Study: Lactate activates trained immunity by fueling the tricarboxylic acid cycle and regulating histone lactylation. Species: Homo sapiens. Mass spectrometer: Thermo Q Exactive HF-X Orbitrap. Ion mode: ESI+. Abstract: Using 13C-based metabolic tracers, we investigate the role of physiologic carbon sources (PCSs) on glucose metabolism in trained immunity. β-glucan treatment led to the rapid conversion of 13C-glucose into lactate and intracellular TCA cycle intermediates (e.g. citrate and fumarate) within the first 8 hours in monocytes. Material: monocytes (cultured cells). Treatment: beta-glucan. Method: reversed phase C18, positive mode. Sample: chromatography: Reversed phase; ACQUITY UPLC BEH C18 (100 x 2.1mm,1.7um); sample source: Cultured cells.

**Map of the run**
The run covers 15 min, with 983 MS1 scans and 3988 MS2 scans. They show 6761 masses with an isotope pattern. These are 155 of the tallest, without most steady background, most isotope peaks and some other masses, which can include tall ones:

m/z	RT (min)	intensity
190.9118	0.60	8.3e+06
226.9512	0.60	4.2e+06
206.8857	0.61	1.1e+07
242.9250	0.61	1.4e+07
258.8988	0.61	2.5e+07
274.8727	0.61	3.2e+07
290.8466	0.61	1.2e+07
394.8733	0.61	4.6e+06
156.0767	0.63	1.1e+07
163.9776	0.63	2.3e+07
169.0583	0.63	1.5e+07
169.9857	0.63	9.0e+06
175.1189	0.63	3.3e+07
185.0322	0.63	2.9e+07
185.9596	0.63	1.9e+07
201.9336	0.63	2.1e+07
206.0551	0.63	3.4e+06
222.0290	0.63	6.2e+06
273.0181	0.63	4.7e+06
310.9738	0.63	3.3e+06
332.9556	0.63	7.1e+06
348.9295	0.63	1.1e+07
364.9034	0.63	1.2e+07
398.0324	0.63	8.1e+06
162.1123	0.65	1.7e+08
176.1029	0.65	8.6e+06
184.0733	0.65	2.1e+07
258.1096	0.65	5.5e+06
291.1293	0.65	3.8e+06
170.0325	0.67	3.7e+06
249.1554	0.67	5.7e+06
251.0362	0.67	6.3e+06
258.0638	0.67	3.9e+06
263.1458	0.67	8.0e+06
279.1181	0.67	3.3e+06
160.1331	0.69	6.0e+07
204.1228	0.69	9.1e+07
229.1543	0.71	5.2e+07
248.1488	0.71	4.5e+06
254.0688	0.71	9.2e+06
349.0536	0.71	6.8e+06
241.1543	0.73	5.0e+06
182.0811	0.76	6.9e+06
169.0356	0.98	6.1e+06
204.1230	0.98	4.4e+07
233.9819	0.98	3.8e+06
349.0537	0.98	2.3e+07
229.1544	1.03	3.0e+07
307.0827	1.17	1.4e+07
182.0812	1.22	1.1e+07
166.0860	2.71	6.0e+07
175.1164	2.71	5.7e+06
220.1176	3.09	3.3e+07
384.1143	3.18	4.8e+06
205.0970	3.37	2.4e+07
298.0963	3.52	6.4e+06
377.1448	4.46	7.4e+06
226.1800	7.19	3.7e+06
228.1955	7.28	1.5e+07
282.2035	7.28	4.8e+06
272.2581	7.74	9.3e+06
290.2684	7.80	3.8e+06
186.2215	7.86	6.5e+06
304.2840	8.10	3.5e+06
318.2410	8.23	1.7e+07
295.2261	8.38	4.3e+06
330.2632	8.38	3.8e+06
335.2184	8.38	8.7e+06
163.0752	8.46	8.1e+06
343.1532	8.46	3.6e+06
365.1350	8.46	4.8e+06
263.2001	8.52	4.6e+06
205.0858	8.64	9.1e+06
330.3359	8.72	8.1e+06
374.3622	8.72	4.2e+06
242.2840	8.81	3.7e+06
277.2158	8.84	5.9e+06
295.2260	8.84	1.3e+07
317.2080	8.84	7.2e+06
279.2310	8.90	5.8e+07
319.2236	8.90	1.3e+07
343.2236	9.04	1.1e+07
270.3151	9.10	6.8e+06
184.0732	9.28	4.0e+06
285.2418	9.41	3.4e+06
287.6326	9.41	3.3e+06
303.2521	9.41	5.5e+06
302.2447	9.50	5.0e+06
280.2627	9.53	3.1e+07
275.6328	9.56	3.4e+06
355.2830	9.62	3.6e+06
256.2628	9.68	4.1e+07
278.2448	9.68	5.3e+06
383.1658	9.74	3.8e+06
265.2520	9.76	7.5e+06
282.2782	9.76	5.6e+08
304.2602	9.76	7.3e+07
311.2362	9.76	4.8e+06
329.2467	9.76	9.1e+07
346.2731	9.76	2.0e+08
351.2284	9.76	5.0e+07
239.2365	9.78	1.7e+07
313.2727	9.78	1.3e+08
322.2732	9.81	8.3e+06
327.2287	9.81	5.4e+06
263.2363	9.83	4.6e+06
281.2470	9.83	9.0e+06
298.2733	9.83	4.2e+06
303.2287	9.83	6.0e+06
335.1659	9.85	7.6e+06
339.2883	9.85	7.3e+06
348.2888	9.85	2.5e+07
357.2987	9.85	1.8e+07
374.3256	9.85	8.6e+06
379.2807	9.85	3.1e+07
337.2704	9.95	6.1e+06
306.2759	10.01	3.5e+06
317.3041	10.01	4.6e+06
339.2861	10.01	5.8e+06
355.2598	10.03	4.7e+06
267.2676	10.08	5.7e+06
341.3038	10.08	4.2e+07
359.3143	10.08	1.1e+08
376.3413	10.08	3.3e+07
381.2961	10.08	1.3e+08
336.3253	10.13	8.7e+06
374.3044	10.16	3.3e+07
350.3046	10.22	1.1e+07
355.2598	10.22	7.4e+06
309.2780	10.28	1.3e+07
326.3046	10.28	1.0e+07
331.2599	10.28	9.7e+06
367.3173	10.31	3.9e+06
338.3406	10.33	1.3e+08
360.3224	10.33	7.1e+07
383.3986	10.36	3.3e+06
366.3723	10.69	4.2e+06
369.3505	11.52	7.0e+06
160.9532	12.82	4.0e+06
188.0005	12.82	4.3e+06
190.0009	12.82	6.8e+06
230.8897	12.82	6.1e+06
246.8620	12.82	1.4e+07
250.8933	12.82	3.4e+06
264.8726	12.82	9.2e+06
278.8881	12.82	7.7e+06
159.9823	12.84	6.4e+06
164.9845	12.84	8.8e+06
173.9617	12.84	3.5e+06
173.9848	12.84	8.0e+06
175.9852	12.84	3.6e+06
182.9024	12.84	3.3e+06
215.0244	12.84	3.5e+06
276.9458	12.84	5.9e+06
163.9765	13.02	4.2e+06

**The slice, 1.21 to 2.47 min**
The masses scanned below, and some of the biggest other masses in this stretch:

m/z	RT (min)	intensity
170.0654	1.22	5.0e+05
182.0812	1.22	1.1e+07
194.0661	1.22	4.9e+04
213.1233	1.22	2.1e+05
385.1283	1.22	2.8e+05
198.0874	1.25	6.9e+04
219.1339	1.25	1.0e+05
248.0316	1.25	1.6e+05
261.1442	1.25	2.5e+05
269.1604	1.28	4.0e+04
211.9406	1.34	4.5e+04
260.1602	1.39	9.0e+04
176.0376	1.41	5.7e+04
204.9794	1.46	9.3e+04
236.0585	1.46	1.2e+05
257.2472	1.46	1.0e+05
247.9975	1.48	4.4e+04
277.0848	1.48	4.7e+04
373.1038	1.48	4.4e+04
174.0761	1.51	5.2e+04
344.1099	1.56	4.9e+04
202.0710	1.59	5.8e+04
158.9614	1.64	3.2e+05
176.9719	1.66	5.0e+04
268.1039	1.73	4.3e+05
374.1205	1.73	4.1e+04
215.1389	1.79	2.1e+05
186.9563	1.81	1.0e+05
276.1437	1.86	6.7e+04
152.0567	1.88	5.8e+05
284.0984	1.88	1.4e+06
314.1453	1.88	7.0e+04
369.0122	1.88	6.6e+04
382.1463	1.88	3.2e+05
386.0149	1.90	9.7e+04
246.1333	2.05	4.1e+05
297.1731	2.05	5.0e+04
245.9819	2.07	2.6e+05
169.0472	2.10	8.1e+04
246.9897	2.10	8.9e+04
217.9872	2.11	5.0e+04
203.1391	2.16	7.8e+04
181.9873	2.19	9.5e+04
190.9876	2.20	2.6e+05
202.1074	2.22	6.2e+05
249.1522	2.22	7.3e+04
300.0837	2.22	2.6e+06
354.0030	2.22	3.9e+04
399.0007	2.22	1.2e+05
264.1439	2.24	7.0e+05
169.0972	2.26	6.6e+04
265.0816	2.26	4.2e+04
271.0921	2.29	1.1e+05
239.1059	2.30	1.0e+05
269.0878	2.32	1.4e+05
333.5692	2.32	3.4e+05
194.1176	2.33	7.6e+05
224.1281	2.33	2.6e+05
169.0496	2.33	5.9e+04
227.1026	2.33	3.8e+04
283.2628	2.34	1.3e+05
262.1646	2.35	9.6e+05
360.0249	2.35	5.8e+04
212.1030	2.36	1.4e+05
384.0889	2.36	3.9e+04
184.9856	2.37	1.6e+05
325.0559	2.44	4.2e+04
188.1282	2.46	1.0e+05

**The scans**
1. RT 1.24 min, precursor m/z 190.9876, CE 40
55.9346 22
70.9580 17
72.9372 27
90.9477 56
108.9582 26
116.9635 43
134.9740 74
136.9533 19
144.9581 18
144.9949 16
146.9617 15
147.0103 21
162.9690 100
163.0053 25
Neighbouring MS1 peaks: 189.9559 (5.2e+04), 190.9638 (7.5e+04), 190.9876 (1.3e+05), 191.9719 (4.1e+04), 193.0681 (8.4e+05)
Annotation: Reads as inorganic or metal-containing ion. The spectrum may be mixed.

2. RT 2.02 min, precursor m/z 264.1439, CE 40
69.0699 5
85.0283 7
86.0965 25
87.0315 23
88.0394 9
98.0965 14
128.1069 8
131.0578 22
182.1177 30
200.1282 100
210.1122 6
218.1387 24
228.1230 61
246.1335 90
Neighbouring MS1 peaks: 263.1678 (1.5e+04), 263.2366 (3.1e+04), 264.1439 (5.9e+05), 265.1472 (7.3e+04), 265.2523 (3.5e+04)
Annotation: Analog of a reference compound (CC(C)CC(NC(C=O)C(O)C(O)C(O)CO)C(=O)O); mass difference -30.0106, -CH2O. 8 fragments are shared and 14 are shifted. That gives C11H21NO6 ([M+H]+). The scaffold is a hypothesis.
Assigned peaks:
  85.0283 C4H5O2+
  86.0965 C5H12N+
  88.0394 C3H6NO2+
  98.0965 C6H12N+
  128.1069 C7H14NO+
  182.1177 C10H16NO2+
  200.1282 C10H18NO3+ loss of CH2O2 + H2O
  210.1122 C11H16NO3+ loss of 3 H2O
  218.1387 C10H20NO4+ loss of CH2O2
  228.1230 C11H18NO4+ loss of 2 H2O
  246.1335 C11H20NO5+ loss of H2O

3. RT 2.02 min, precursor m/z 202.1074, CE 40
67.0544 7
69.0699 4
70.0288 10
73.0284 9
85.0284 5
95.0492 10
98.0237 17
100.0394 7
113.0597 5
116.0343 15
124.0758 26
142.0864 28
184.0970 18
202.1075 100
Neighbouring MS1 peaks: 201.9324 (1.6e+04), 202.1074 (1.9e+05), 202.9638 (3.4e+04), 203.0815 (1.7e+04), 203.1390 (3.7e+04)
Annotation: The ion is C9H16NO4+. Likely class: Organooxygen compounds.
Assigned peaks:
  67.0544 C5H7+
  69.0699 C5H9+
  70.0288 C3H4NO+
  73.0284 C3H5O2+
  85.0284 C4H5O2+
  95.0492 C6H7O+
  98.0237 C4H4NO2+
  100.0394 C4H6NO2+
  113.0597 C6H9O2+ loss of C3H7NO2
  116.0343 C4H6NO3+ loss of C5H10O
  124.0758 C7H10NO+ loss of C2H6O3
  142.0864 C7H12NO2+ loss of C2H4O2
  184.0970 C9H14NO3+ loss of H2O
  202.1075 C9H16NO4+ precursor

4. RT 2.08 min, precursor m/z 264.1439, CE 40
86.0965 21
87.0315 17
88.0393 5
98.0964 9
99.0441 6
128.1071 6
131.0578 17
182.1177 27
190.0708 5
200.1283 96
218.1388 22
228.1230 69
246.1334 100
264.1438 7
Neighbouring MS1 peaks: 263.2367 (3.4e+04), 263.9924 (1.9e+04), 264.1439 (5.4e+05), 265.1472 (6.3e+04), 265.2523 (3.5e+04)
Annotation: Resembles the [M+H]+ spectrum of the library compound (CC(C)CC(NC(C=O)C(O)C(O)C(O)CO)C(=O)O, m/z 294.1547); the precursor differs by -CH2O. (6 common, 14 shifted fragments) Ion C11H22NO6+, neutral C11H21NO6. The scaffold is a hypothesis.
Assigned peaks:
  86.0965 C5H12N+
  88.0393 C3H6NO2+
  98.0964 C6H12N+
  99.0441 C5H7O2+
  128.1071 C7H14NO+
  182.1177 C10H16NO2+
  190.0708 C7H12NO5+ loss of C4H10O
  200.1283 C10H18NO3+ loss of CH2O2 + H2O
  218.1388 C10H20NO4+ loss of CH2O2
  228.1230 C11H18NO4+ loss of 2 H2O
  246.1334 C11H20NO5+ loss of H2O
  264.1438 C11H22NO6+ precursor

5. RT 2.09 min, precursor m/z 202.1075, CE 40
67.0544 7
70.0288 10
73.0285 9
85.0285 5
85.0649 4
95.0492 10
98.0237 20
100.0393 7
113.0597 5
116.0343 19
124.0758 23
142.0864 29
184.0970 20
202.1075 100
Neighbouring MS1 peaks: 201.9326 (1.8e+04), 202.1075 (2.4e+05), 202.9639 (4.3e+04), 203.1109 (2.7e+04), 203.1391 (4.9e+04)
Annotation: The ion is C9H16NO4+. Likely class: Organooxygen compounds.
Assigned peaks:
  67.0544 C5H7+
  70.0288 C3H4NO+
  73.0285 C3H5O2+
  85.0285 C4H5O2+
  85.0649 C5H9O+
  95.0492 C6H7O+
  98.0237 C4H4NO2+
  100.0393 C4H6NO2+
  113.0597 C6H9O2+ loss of C3H7NO2
  116.0343 C4H6NO3+ loss of C5H10O
  124.0758 C7H10NO+ loss of C2H6O3
  142.0864 C7H12NO2+ loss of C2H4O2
  184.0970 C9H14NO3+ loss of H2O
  202.1075 C9H16NO4+ precursor

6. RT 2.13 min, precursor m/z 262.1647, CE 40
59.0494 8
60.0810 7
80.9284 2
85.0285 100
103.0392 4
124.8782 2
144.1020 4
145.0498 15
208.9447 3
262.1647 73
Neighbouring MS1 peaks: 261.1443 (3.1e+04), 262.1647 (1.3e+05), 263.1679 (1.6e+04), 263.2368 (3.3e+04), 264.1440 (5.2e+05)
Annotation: acylcarnitine; CAR 5:0;O; C12H23NO5; [M+H]+.
Assigned peaks:
  59.0494 C3H7O+
  60.0810 C3H10N+
  85.0285 C4H5O2+
  145.0498 C6H9O4+
  262.1647 C12H24NO5+ precursor

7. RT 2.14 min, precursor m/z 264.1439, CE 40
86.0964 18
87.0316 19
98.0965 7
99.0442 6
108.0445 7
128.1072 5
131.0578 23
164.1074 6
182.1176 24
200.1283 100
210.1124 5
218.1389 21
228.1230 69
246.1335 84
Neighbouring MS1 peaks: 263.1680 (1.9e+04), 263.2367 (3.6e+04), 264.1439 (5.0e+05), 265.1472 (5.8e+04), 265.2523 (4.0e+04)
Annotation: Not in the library, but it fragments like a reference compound (CC(C)CC(NC(C=O)C(O)C(O)C(O)CO)C(=O)O) offset by -30.0106 = -CH2O. 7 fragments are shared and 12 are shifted. Likely C11H21NO6, observed as [M+H]+. The link is tentative.
Assigned peaks:
  86.0964 C5H12N+
  98.0965 C6H12N+
  99.0442 C5H7O2+
  128.1072 C7H14NO+
  164.1074 C10H14NO+
  182.1176 C10H16NO2+
  200.1283 C10H18NO3+ loss of CH2O2 + H2O
  210.1124 C11H16NO3+ loss of 3 H2O
  218.1389 C10H20NO4+ loss of CH2O2
  228.1230 C11H18NO4+ loss of 2 H2O
  246.1335 C11H20NO5+ loss of H2O

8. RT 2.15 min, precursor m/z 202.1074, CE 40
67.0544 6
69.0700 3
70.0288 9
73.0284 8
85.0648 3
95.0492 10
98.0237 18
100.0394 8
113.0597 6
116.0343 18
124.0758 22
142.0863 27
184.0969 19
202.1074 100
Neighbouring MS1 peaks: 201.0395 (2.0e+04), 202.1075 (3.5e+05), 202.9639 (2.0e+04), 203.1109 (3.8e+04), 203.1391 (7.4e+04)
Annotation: The ion is C9H16NO4+. Likely class: Organooxygen compounds.
Assigned peaks:
  67.0544 C5H7+
  69.0700 C5H9+
  70.0288 C3H4NO+
  73.0284 C3H5O2+
  85.0648 C5H9O+
  95.0492 C6H7O+
  98.0237 C4H4NO2+
  100.0394 C4H6NO2+
  113.0597 C6H9O2+ loss of C3H7NO2
  116.0343 C4H6NO3+ loss of C5H10O
  124.0758 C7H10NO+ loss of C2H6O3
  142.0863 C7H12NO2+ loss of C2H4O2
  184.0969 C9H14NO3+ loss of H2O
  202.1074 C9H16NO4+ precursor

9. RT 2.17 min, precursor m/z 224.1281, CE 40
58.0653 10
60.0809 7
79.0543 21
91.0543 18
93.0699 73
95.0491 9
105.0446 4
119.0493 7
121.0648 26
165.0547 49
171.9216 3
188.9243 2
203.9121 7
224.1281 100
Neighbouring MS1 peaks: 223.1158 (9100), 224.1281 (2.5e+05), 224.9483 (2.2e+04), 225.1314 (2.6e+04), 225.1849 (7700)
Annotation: The ion is C12H18NO3+.
Candidates for C12H18NO3 [M]+, with the chance of each:
  tyrosine betaine, C[N+](C)(C)C(Cc1ccc(O)cc1)C(=O)O, p=10%
  C[N+](C)(C)CC(OC(=O)O)c1ccccc1 (in silico), p=5%
  something else, p=85%
Assigned peaks:
  58.0653 C3H8N+
  60.0809 C3H10N+
  79.0543 C6H7+
  91.0543 C7H7+
  93.0699 C7H9+
  95.0491 C6H7O+
  119.0493 C8H7O+
  121.0648 C8H9O+
  165.0547 C9H9O3+ loss of C3H9N
  224.1281 C12H18NO3+ precursor

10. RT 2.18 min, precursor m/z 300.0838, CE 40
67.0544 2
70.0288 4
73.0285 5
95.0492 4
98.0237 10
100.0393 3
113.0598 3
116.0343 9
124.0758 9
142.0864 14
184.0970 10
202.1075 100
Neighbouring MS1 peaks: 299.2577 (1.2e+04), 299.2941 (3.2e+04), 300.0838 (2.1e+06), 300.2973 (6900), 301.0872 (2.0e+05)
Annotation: [M+H]+ of C9H18NO8P, probably Phosphopantothenic acid, CC(C)(COP(=O)(O)O)C(O)C(=O)NCCC(=O)O. Likely class: Carboxylic acids and derivatives.
Candidates for C9H18NO8P [M+H]+, with the chance of each:
  Phosphopantothenic acid, CC(C)(COP(=O)(O)O)C(O)C(=O)NCCC(=O)O, p=82%
  something else, p=18%
Assigned peaks:
  70.0288 C3H4NO+
  73.0285 C3H5O2+
  95.0492 C6H7O+
  98.0237 C4H4NO2+
  116.0343 C4H6NO3+ (piece *C(=O)NCCC(=O)O)
  124.0758 C7H10NO+
  142.0864 C7H12NO2+
  202.1075 C9H16NO4+ (piece *CC(C)(C)C(O)C(=O)NCCC(=O)O)

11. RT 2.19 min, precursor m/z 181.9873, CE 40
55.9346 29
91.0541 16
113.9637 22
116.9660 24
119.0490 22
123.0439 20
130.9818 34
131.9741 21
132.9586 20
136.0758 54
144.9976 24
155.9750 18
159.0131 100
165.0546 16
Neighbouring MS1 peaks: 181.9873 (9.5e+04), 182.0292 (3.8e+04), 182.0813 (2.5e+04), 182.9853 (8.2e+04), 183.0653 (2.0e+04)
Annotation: Reads as inorganic or metal-containing ion. The spectrum may be mixed.

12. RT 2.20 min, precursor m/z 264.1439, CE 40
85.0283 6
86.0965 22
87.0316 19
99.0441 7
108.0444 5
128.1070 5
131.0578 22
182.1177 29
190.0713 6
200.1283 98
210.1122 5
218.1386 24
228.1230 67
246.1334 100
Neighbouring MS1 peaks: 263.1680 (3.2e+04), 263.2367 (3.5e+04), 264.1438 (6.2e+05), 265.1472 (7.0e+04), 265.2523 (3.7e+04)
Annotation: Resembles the [M+H]+ spectrum of a known compound (CC(C)CC(NC(C=O)C(O)C(O)C(O)CO)C(=O)O, m/z 294.1547); the precursor differs by -CH2O. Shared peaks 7, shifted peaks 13. That gives C11H21NO6 ([M+H]+). The formula is firmer than the structure.
Assigned peaks:
  85.0283 C4H5O2+
  86.0965 C5H12N+
  99.0441 C5H7O2+
  128.1070 C7H14NO+
  182.1177 C10H16NO2+
  190.0713 C7H12NO5+ loss of C4H10O
  200.1283 C10H18NO3+ loss of CH2O2 + H2O
  210.1122 C11H16NO3+ loss of 3 H2O
  218.1386 C10H20NO4+ loss of CH2O2
  228.1230 C11H18NO4+ loss of 2 H2O
  246.1334 C11H20NO5+ loss of H2O

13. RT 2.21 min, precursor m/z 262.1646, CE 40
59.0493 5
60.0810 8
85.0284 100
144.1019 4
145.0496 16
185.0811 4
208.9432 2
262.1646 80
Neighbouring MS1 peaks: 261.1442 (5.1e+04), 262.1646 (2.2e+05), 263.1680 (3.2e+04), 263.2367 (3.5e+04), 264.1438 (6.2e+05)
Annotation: Fragments are those of a acylcarnitine. Mass fits CAR 5:0;O, C12H23NO5, as [M+H]+.
Assigned peaks:
  59.0493 C3H7O+
  60.0810 C3H10N+
  85.0284 C4H5O2+
  144.1019 C7H14NO2+
  145.0496 C6H9O4+
  262.1646 C12H24NO5+ precursor

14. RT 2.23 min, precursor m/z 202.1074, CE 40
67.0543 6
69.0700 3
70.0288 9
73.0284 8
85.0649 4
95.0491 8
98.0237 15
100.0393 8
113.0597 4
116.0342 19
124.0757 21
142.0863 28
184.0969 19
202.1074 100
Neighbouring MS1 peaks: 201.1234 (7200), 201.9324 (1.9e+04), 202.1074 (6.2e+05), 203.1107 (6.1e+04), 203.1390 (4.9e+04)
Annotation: Comes out with scan 10, which has this ion among its fragments, so it may be a piece broken off in the ion source. Going by this scan only: The ion is C9H16NO4+. Likely class: Organooxygen compounds.
Assigned peaks:
  67.0543 C5H7+
  69.0700 C5H9+
  70.0288 C3H4NO+
  73.0284 C3H5O2+
  85.0649 C5H9O+
  95.0491 C6H7O+
  98.0237 C4H4NO2+
  100.0393 C4H6NO2+
  113.0597 C6H9O2+ loss of C3H7NO2
  116.0342 C4H6NO3+ loss of C5H10O
  124.0757 C7H10NO+ loss of C2H6O3
  142.0863 C7H12NO2+ loss of C2H4O2
  184.0969 C9H14NO3+ loss of H2O
  202.1074 C9H16NO4+ precursor

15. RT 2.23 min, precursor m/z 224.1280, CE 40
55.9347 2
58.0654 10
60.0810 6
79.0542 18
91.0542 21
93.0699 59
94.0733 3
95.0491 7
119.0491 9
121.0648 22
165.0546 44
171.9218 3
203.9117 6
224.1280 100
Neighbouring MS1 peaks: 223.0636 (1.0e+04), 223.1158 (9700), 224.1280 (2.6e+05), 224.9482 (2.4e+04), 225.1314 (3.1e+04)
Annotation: The ion is C12H18NO3+.
Candidates for C12H18NO3 [M]+, with the chance of each:
  tyrosine betaine, C[N+](C)(C)C(Cc1ccc(O)cc1)C(=O)O, p=10%
  C[N+](C)(C)CC(OC(=O)O)c1ccccc1 (in silico), p=5%
  something else, p=85%
Assigned peaks:
  58.0654 C3H8N+
  60.0810 C3H10N+
  79.0542 C6H7+
  91.0542 C7H7+
  93.0699 C7H9+
  95.0491 C6H7O+
  119.0491 C8H7O+
  121.0648 C8H9O+
  165.0546 C9H9O3+ loss of C3H9N
  224.1280 C12H18NO3+ precursor

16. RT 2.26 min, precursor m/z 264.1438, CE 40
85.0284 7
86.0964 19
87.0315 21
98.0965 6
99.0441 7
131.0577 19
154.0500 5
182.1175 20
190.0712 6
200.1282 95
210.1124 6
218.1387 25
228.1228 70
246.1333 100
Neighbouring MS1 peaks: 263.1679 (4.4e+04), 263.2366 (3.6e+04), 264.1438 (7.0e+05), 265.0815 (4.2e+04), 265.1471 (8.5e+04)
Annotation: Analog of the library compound (CC(C)CC(NC(C=O)C(O)C(O)C(O)CO)C(=O)O); mass difference -30.0106, -CH2O. 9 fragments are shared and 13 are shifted. Formula C11H21NO6, [M+H]+. The formula is firmer than the structure.
Assigned peaks:
  85.0284 C4H5O2+
  86.0964 C5H12N+
  98.0965 C6H12N+
  99.0441 C5H7O2+
  182.1175 C10H16NO2+
  190.0712 C7H12NO5+ loss of C4H10O
  200.1282 C10H18NO3+ loss of CH2O2 + H2O
  210.1124 C11H16NO3+ loss of 3 H2O
  218.1387 C10H20NO4+ loss of CH2O2
  228.1228 C11H18NO4+ loss of 2 H2O
  246.1333 C11H20NO5+ loss of H2O

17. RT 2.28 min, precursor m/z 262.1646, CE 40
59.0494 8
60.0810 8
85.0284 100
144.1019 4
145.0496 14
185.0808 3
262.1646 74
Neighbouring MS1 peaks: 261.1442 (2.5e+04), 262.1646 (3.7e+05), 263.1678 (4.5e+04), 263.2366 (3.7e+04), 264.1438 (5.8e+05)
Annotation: Lipid: CAR 5:0;O (C12H23NO5, [M+H]+).
Assigned peaks:
  59.0494 C3H7O+
  60.0810 C3H10N+
  85.0284 C4H5O2+
  145.0496 C6H9O4+
  262.1646 C12H24NO5+ precursor

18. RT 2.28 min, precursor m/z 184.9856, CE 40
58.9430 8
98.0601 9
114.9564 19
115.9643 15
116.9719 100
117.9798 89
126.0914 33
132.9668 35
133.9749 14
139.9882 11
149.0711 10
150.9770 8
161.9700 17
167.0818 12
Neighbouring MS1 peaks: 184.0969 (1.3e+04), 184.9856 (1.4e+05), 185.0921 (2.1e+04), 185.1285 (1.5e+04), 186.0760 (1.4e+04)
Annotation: Reads as inorganic or metal-containing ion.

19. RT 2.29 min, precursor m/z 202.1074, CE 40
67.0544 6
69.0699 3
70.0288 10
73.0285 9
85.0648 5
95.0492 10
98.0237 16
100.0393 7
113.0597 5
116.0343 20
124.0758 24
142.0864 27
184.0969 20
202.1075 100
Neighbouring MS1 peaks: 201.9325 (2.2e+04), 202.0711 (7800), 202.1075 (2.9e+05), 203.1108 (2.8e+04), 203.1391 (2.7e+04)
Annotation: Appears at about the same time as scan 10, whose fragments include this mass, so it may be a piece broken off in the ion source. From this scan alone: The ion is C9H16NO4+. Likely class: Organooxygen compounds.
Assigned peaks:
  67.0544 C5H7+
  69.0699 C5H9+
  70.0288 C3H4NO+
  73.0285 C3H5O2+
  85.0648 C5H9O+
  95.0492 C6H7O+
  98.0237 C4H4NO2+
  100.0393 C4H6NO2+
  113.0597 C6H9O2+ loss of C3H7NO2
  116.0343 C4H6NO3+ loss of C5H10O
  124.0758 C7H10NO+ loss of C2H6O3
  142.0864 C7H12NO2+ loss of C2H4O2
  184.0969 C9H14NO3+ loss of H2O
  202.1075 C9H16NO4+ precursor

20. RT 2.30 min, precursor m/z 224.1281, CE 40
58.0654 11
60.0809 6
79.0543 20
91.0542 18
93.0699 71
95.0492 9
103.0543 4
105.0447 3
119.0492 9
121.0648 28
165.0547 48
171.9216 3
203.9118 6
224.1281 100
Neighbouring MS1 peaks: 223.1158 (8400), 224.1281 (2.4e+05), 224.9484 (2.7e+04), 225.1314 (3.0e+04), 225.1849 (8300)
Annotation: The ion is C12H18NO3+.
Candidates for C12H18NO3 [M]+, with the chance of each:
  tyrosine betaine, C[N+](C)(C)C(Cc1ccc(O)cc1)C(=O)O, p=10%
  C[N+](C)(C)CC(OC(=O)O)c1ccccc1 (in silico), p=5%
  something else, p=85%
Assigned peaks:
  58.0654 C3H8N+
  60.0809 C3H10N+
  79.0543 C6H7+
  91.0542 C7H7+
  93.0699 C7H9+
  95.0492 C6H7O+
  103.0543 C8H7+
  119.0492 C8H7O+
  121.0648 C8H9O+
  165.0547 C9H9O3+ loss of C3H9N
  224.1281 C12H18NO3+ precursor

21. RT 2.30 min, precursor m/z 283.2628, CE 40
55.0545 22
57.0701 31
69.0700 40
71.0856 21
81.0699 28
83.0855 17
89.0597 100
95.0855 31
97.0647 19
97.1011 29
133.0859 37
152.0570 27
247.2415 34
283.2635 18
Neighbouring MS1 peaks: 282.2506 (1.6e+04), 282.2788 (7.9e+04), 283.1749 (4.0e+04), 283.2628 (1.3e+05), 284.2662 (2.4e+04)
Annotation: The ion is C18H35O2+.
Assigned peaks:
  55.0545 C4H7+
  57.0701 C4H9+
  69.0700 C5H9+
  71.0856 C5H11+
  81.0699 C6H9+
  83.0855 C6H11+
  95.0855 C7H11+
  97.0647 C6H9O+
  97.1011 C7H13+
  247.2415 C18H31+ loss of 2 H2O
  283.2635 C18H35O2+ precursor

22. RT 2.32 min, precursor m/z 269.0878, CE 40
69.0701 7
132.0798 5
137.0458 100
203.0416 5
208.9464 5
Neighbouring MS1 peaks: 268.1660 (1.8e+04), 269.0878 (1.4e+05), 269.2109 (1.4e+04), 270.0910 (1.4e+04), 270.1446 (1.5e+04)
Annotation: The ion is C10H13N4O5+.
Candidates for C10H12N4O5 [M+H]+, with the chance of each:
  Inosine, O=c1nc[nH]c2c1ncn2C1OC(CO)C(O)C1O, p=32%
  Allopurinol riboside, OCC1OC(n2ncc3c(O)ncnc32)C(O)C1O, p=8%
  something else, p=60%
Assigned peaks:
  69.0701 C5H9+
  132.0798 C9H10N+
  137.0458 C5H5N4O+
  203.0416 C5H7N4O5+ loss of C5H6

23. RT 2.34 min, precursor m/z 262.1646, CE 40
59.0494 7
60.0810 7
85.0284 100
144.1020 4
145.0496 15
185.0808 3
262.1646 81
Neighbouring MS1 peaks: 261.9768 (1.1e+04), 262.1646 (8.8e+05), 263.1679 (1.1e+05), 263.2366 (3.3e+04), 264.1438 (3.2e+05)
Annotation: CAR 5:0;O, C12H23NO5, [M+H]+; acylcarnitine by its class-specific fragments. The places of the oxygens and of any double bond are not determined.
Assigned peaks:
  59.0494 C3H7O+
  60.0810 C3H10N+
  85.0284 C4H5O2+
  145.0496 C6H9O4+
  262.1646 C12H24NO5+ precursor

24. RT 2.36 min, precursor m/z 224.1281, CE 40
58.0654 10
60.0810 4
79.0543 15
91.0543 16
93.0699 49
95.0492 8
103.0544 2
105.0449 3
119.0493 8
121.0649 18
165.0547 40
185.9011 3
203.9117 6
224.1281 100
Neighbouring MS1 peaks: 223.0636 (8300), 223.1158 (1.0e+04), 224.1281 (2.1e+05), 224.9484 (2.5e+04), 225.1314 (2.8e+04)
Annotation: The ion is C12H18NO3+.
Candidates for C12H18NO3 [M]+, with the chance of each:
  tyrosine betaine, C[N+](C)(C)C(Cc1ccc(O)cc1)C(=O)O, p=10%
  C[N+](C)(C)CC(OC(=O)O)c1ccccc1 (in silico), p=5%
  something else, p=85%
Assigned peaks:
  58.0654 C3H8N+
  60.0810 C3H10N+
  79.0543 C6H7+
  91.0543 C7H7+
  93.0699 C7H9+
  95.0492 C6H7O+
  103.0544 C8H7+
  119.0493 C8H7O+
  121.0649 C8H9O+
  165.0547 C9H9O3+ loss of C3H9N
  224.1281 C12H18NO3+ precursor

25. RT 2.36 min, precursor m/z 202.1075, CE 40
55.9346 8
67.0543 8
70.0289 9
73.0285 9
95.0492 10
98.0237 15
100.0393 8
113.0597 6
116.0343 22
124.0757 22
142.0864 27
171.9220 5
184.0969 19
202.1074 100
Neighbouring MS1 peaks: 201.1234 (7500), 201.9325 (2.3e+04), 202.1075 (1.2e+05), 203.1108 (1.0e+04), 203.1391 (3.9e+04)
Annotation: Comes out with scan 10, which has this ion among its fragments, so it may be a piece formed before the scan. Without that clue: The ion is C9H16NO4+. Likely class: Organooxygen compounds.
Assigned peaks:
  67.0543 C5H7+
  70.0289 C3H4NO+
  73.0285 C3H5O2+
  95.0492 C6H7O+
  98.0237 C4H4NO2+
  100.0393 C4H6NO2+
  113.0597 C6H9O2+ loss of C3H7NO2
  116.0343 C4H6NO3+ loss of C5H10O
  124.0757 C7H10NO+ loss of C2H6O3
  142.0864 C7H12NO2+ loss of C2H4O2
  184.0969 C9H14NO3+ loss of H2O
  202.1074 C9H16NO4+ precursor

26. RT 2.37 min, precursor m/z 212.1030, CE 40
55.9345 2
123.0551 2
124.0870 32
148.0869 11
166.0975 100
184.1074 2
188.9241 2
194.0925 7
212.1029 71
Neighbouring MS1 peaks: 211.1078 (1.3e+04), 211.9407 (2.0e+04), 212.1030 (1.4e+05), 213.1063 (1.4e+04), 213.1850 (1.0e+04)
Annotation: Ion C9H14N3O3+, likely [M+H]+ of C9H13N3O3; structure open. Likely class: Carboxylic acids and derivatives.
Candidates for C9H13N3O3 [M+H]+, with the chance of each:
  N-Acetyl-1-methyl-histidine, CC(=O)NC(Cc1cn(C)cn1)C(=O)O, p=24%
  N-Acetyl-3-methylhistidine, CC(=O)NC(Cc1cncn1C)C(=O)O, p=5%
  something else, p=71%
Assigned peaks:
  124.0870 C6H10N3+ loss of C3H4O3
  148.0869 C8H10N3+ loss of CH2O2 + H2O
  166.0975 C8H12N3O+ loss of CH2O2
  194.0925 C9H12N3O2+ loss of H2O
  212.1029 C9H14N3O3+ precursor

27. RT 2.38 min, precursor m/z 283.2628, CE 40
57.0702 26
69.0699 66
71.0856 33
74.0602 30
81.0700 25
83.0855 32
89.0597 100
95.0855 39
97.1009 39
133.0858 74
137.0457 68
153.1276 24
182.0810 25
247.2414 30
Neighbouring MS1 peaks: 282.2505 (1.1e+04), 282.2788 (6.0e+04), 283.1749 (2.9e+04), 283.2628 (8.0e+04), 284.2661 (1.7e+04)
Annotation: The ion is C18H35O2+.
Assigned peaks:
  57.0702 C4H9+
  69.0699 C5H9+
  71.0856 C5H11+
  81.0700 C6H9+
  83.0855 C6H11+
  95.0855 C7H11+
  97.1009 C7H13+
  153.1276 C10H17O+
  247.2414 C18H31+ loss of 2 H2O

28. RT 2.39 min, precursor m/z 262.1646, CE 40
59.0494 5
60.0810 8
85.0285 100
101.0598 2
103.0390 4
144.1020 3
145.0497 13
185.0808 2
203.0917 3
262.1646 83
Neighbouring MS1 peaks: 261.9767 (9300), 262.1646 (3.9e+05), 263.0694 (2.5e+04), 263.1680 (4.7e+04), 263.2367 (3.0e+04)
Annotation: [M+H]+ of CAR 5:0;O, C12H23NO5 (rule-based lipid annotation). The places of the oxygens and of any double bond are not determined.
Assigned peaks:
  59.0494 C3H7O+
  60.0810 C3H10N+
  85.0285 C4H5O2+
  145.0497 C6H9O4+
  262.1646 C12H24NO5+ precursor

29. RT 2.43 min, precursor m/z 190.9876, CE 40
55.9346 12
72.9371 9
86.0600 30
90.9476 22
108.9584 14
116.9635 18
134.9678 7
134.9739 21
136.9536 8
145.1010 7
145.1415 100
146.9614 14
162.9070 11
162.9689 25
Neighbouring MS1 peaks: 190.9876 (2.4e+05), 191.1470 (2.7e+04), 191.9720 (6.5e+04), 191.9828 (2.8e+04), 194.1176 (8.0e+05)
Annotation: Not annotated.

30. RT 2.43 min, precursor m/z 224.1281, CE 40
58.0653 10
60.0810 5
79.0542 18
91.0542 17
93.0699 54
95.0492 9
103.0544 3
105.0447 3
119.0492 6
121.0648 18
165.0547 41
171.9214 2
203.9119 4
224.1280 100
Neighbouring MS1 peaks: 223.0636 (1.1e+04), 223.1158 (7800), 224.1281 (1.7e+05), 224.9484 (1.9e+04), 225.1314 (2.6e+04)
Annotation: The ion is C12H18NO3+.
Candidates for C12H18NO3 [M]+, with the chance of each:
  tyrosine betaine, C[N+](C)(C)C(Cc1ccc(O)cc1)C(=O)O, p=10%
  C[N+](C)(C)CC(OC(=O)O)c1ccccc1 (in silico), p=5%
  something else, p=85%
Assigned peaks:
  58.0653 C3H8N+
  60.0810 C3H10N+
  79.0542 C6H7+
  91.0542 C7H7+
  93.0699 C7H9+
  95.0492 C6H7O+
  103.0544 C8H7+
  119.0492 C8H7O+
  121.0648 C8H9O+
  165.0547 C9H9O3+ loss of C3H9N
  224.1280 C12H18NO3+ precursor

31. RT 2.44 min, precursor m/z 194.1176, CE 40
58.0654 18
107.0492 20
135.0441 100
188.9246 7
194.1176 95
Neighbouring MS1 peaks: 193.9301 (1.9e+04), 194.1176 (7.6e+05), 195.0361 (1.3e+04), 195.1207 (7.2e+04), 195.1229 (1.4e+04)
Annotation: [M]+ of C11H16NO2; best candidate, uncertain: (4-carboxyphenyl)methyl-trimethylazanium, C[N+](C)(C)Cc1ccc(C(=O)O)cc1.
Candidates for C11H16NO2 [M]+, with the chance of each:
  (4-carboxyphenyl)methyl-trimethylazanium, C[N+](C)(C)Cc1ccc(C(=O)O)cc1, p=58%
  (3-carboxyphenyl)methyl-trimethylazanium, C[N+](C)(C)Cc1cccc(C(=O)O)c1, p=6%
  something else, p=36%
Assigned peaks:
  58.0654 C3H8N+
  107.0492 C7H7O+ loss of C4H9NO
  135.0441 C8H7O2+ loss of C3H9N
  194.1176 C11H16NO2+ precursor

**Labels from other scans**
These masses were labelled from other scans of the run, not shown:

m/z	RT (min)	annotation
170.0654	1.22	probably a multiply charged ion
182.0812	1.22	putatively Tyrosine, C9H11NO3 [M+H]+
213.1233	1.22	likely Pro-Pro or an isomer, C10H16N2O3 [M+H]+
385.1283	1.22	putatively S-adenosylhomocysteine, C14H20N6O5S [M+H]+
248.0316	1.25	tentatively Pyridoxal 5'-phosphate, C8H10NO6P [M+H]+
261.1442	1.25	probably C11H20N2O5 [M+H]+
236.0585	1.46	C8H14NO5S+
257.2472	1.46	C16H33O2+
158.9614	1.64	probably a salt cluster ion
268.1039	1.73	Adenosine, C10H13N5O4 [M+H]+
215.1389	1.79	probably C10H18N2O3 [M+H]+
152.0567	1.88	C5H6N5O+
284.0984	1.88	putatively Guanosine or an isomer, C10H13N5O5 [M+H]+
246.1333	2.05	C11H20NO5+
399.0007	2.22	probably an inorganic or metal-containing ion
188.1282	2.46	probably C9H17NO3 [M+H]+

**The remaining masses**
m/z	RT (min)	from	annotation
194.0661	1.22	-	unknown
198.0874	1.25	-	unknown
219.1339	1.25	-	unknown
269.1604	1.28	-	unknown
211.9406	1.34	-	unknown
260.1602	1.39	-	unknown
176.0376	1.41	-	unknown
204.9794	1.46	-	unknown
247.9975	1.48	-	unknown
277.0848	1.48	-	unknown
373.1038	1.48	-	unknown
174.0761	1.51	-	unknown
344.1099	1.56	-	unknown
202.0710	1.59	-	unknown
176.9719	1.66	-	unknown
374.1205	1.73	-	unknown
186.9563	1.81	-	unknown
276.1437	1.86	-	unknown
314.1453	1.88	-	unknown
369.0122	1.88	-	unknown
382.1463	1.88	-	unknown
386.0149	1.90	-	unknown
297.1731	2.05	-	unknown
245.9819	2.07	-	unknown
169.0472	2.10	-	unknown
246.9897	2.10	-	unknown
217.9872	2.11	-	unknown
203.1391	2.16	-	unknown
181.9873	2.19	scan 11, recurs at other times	probably an inorganic or metal-containing ion (perhaps background, or a peak's tail)
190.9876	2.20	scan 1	probably an inorganic or metal-containing ion
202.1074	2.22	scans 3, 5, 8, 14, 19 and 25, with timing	C9H16NO4+, probably an in-source fragment of the molecule that gives 300.0837 (likely Phosphopantothenic acid)
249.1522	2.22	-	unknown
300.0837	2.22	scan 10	likely Phosphopantothenic acid, C9H18NO8P [M+H]+
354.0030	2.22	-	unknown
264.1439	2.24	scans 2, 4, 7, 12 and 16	probably C11H21NO6 [M+H]+
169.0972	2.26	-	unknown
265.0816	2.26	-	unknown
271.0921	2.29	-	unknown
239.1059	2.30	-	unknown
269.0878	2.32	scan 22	C10H13N4O5+
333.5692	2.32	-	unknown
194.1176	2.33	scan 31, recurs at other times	tentatively (4-carboxyphenyl)methyl-trimethylazanium, C11H16NO2 [M]+, usually a lab contaminant (perhaps background, or a peak's tail)
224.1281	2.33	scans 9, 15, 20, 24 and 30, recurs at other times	C12H18NO3+ (perhaps background, or a peak's tail)
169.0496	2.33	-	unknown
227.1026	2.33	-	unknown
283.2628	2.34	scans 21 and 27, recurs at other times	C18H35O2+ (perhaps background, or a peak's tail)
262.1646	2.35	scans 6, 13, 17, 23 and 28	CAR 5:0;O, C12H23NO5 [M+H]+
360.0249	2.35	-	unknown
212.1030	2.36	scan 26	probably C9H13N3O3 [M+H]+
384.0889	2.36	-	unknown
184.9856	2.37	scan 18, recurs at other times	probably an inorganic or metal-containing ion (perhaps background, or a peak's tail)
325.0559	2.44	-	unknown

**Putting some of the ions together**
- At 2.22 min, 2 masses probably come from one molecule, likely Phosphopantothenic acid (C9H18NO8P): 300.0837 [M+H]+ and 202.1074 fragment.